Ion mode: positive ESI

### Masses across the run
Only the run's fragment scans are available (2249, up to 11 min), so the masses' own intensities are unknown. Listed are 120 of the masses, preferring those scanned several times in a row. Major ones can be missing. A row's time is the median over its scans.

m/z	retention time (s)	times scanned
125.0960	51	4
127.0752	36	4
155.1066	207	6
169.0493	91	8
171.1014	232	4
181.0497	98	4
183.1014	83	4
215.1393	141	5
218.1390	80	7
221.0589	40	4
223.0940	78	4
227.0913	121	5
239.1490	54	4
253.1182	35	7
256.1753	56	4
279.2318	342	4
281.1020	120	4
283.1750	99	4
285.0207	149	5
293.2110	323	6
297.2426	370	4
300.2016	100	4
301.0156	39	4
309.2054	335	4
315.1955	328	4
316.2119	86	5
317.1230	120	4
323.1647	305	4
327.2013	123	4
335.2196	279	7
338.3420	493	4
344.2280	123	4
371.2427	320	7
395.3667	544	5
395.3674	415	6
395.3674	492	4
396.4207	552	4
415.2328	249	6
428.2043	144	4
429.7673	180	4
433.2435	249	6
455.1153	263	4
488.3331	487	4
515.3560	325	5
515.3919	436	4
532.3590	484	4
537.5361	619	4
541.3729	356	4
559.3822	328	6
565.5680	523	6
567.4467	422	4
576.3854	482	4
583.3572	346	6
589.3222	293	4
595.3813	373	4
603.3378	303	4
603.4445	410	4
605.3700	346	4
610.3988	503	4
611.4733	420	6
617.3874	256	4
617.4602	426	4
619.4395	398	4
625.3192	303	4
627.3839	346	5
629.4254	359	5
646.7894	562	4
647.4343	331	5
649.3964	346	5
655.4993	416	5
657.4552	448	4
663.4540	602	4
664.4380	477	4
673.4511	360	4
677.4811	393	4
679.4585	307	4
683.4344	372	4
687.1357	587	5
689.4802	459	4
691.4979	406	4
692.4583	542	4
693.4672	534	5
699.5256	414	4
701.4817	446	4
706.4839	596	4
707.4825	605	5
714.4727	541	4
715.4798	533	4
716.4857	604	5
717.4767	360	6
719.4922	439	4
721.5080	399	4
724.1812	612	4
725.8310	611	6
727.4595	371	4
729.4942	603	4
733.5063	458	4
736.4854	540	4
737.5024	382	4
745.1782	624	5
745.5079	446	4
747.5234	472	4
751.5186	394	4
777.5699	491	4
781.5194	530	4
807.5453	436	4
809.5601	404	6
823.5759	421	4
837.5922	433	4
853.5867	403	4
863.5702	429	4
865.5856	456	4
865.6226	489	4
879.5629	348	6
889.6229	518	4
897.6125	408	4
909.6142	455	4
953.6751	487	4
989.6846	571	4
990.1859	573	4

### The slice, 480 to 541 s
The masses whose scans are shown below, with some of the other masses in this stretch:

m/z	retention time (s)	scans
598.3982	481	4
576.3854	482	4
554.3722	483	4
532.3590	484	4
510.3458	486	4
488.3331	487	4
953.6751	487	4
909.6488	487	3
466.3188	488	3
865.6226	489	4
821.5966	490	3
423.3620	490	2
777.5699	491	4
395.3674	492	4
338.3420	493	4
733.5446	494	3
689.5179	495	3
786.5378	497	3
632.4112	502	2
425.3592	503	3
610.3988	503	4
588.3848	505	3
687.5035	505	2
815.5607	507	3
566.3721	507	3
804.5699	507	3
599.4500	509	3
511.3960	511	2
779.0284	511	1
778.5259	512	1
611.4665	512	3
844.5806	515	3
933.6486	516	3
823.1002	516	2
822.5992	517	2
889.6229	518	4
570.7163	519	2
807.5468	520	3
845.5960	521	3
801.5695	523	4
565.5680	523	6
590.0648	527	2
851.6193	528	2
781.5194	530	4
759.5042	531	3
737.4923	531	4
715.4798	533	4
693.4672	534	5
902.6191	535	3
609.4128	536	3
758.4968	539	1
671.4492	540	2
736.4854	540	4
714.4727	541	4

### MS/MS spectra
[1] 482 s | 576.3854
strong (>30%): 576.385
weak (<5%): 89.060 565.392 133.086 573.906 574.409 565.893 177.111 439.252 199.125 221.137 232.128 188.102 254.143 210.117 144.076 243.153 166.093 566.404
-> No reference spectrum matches. No formula scored well. By mass alone: 144.076 C5H10N3O2+, 89.060 C4H9O2+. Possible markers: 89.060 (polyethylene glycol unit).

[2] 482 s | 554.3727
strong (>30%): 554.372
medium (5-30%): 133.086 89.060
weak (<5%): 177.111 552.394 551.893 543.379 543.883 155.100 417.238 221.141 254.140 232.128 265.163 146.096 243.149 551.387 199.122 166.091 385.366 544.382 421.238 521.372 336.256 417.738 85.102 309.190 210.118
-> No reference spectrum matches. No formula scored well. By mass alone: 146.096 C10H12N+, 89.060 C4H9O2+. Possible markers: 89.060 (polyethylene glycol unit).

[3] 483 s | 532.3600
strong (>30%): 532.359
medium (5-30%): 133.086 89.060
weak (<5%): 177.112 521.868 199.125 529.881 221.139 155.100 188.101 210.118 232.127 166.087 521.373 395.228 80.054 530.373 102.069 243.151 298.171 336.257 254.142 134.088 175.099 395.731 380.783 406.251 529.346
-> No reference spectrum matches. No formula scored well. By mass alone: 89.060 C4H9O2+. Possible markers: 89.060 (polyethylene glycol unit).

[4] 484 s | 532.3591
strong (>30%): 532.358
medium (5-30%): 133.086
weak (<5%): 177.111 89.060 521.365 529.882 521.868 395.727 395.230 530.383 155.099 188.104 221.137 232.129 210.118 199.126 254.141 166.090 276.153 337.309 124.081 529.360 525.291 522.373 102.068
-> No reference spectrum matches. No formula scored well. By mass alone: 89.060 C4H9O2+. Possible markers: 89.060 (polyethylene glycol unit).

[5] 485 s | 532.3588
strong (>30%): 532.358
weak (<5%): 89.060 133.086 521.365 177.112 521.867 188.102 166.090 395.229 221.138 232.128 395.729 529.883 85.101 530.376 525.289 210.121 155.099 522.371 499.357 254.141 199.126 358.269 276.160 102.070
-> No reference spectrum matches. No formula scored well. By mass alone: 89.060 C4H9O2+, 85.101 C6H13+. Possible markers: 89.060 (polyethylene glycol unit).

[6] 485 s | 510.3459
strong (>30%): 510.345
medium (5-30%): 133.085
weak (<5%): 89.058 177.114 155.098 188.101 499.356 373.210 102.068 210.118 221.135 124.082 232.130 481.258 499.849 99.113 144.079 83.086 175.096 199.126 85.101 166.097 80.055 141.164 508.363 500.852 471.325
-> Best ion formula, uncertain: C25H54NO5P2+. This scan alone may not settle the call.

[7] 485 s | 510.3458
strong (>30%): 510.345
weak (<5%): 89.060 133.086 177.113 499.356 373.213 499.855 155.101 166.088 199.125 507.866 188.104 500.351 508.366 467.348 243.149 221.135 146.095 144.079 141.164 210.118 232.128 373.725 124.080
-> Best ion formula, uncertain: C25H54NO5P2+. This scan alone may not settle the call.

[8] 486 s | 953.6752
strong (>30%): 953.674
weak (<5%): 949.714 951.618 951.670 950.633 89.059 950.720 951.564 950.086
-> Best ion formula, uncertain: C48H98NaO16+. This ion alone may not settle the call.

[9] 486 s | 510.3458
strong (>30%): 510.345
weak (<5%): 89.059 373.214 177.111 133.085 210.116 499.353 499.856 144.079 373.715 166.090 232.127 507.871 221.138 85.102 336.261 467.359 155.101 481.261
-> Best ion formula, uncertain: C25H54NO5P2+. This scan alone may not settle the call.

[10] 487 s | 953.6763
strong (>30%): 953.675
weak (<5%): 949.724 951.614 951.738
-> Best ion formula, uncertain: C48H98NaO16+. This ion alone may not settle the call.

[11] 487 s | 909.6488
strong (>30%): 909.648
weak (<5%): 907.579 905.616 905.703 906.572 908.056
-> Best ion formula, uncertain: C46H94NaO15+. This ion alone may not settle the call.

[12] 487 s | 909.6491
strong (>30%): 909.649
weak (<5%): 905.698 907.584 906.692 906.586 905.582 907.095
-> Best ion formula, uncertain: C46H94NaO15+. This ion alone may not settle the call.

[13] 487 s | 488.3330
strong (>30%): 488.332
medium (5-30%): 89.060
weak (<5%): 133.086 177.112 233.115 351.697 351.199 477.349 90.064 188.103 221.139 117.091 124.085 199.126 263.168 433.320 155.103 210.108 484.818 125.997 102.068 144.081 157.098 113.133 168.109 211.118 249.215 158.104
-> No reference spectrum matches. No formula scored well. By mass alone: 144.081 C10H10N+, 113.133 C8H17+.

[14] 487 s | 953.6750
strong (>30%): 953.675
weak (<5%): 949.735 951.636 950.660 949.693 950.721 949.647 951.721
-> Best ion formula, uncertain: C48H98NaO16+. This ion alone may not settle the call.

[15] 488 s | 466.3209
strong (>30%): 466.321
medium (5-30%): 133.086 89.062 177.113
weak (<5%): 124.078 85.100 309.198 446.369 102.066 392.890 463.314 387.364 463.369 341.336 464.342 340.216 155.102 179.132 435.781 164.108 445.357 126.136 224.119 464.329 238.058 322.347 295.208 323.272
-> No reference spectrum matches. No formula scored well. By mass alone: 102.066 C3H8N3O+.

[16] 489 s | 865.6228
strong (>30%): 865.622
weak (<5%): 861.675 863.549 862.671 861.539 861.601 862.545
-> Best ion formula, uncertain: C44H90NaO14+. This ion alone may not settle the call.

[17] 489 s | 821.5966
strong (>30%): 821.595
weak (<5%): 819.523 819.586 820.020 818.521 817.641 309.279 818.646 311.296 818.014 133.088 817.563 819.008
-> Best ion formula, uncertain: C42H86NaO13+. This ion alone may not settle the call.

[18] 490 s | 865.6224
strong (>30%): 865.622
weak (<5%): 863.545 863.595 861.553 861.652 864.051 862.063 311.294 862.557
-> Best ion formula, uncertain: C44H90NaO14+. This ion alone may not settle the call.

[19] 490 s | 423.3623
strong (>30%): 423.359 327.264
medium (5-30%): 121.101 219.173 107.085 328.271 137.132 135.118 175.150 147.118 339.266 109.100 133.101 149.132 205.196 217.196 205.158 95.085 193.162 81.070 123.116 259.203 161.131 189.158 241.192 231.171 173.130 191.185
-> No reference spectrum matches. No formula scored well. By mass alone: 149.132 C11H17+, 137.132 C10H17+, 123.116 C9H15+, 121.101 C9H13+, 95.085 C7H11+, 81.070 C6H9+.

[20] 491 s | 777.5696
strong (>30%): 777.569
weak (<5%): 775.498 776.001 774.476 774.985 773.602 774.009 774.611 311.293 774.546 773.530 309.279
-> Composition C40H82NaO12+; not identified further. This ion alone may not settle the call.

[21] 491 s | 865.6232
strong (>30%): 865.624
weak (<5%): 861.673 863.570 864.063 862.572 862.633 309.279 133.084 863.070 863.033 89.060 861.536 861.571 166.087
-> Best ion formula, uncertain: C44H90NaO14+. This ion alone may not settle the call.

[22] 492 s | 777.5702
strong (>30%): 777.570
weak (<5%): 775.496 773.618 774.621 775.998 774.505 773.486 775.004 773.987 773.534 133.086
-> Best ion formula, uncertain: C40H82NaO12+. This ion alone may not settle the call.

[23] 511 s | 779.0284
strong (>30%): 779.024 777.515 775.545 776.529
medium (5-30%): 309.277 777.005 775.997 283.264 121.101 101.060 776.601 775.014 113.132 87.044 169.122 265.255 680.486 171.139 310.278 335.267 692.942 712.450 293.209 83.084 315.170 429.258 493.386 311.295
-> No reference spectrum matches. No formula scored well. By mass alone: 169.122 C10H17O2+, 121.101 C9H13+, 113.132 C8H17+, 87.044 C4H7O2+.

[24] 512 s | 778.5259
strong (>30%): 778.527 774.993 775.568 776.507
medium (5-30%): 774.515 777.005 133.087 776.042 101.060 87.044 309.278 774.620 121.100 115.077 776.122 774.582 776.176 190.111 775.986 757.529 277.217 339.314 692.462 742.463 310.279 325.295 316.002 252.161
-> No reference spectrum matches. No formula scored well. By mass alone: 87.044 C4H7O2+.

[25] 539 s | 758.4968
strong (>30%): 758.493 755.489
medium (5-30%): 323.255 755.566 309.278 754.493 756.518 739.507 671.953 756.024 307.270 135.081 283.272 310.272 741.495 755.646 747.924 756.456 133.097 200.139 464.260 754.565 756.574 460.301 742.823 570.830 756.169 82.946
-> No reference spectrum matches. No formula scored well.

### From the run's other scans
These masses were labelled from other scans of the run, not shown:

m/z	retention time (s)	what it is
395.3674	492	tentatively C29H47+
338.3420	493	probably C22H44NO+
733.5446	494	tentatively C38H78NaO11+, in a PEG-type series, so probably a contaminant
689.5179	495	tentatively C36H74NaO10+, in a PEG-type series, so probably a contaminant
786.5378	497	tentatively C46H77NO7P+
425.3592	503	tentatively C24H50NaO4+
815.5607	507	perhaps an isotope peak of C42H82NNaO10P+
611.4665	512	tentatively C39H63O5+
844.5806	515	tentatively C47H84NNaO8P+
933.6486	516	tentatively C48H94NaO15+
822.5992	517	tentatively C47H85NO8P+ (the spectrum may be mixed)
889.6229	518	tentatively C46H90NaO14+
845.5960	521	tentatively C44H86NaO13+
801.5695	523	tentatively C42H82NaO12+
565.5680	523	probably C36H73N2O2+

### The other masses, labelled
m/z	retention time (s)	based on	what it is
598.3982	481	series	likely a PEG-type polymer or detergent, in a series with steps of C2H4O
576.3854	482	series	likely a PEG-type polymer or detergent, in a series with steps of C2H4O
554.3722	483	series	likely a PEG-type polymer or detergent, in a series with steps of C2H4O
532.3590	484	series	likely a PEG-type polymer or detergent, in a series with steps of C2H4O
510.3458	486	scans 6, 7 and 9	tentatively C25H54NO5P2+, in a PEG-type series, so probably a contaminant
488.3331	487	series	likely a PEG-type polymer or detergent, in a series with steps of C2H4O
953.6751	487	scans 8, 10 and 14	tentatively C48H98NaO16+, in a PEG-type series, so probably a contaminant
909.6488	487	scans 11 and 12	tentatively C46H94NaO15+, in a PEG-type series, so probably a contaminant
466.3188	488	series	likely a PEG-type polymer or detergent, in a series with steps of C2H4O
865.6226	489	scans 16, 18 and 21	tentatively C44H90NaO14+, in a PEG-type series, so probably a contaminant
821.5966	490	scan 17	tentatively C42H86NaO13+, in a PEG-type series, so probably a contaminant
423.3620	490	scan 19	unknown
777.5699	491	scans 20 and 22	probably C40H82NaO12+, in a PEG-type series, so probably a contaminant
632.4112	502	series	likely a PEG-type polymer or detergent, in a series with steps of C2H4O
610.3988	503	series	likely a PEG-type polymer or detergent, in a series with steps of C2H4O
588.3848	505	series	likely a PEG-type polymer or detergent, in a series with steps of C2H4O
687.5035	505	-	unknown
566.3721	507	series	likely a PEG-type polymer or detergent, in a series with steps of C2H4O
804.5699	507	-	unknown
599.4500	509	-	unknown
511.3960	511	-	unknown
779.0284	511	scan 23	unknown
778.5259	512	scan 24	unknown
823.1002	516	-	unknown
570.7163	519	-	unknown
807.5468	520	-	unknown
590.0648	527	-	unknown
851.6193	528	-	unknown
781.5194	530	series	likely a PEG-type polymer or detergent, in a series with steps of C2H4O
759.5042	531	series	likely a PEG-type polymer or detergent, in a series with steps of C2H4O
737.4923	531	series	likely a PEG-type polymer or detergent, in a series with steps of C2H4O
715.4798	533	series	likely a PEG-type polymer or detergent, in a series with steps of C2H4O
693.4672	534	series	likely a PEG-type polymer or detergent, in a series with steps of C2H4O
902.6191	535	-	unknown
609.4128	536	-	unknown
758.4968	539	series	likely a PEG-type polymer or detergent, in a series with steps of C2H4O
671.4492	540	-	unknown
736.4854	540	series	likely a PEG-type polymer or detergent, in a series with steps of C2H4O
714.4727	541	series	likely a PEG-type polymer or detergent, in a series with steps of C2H4O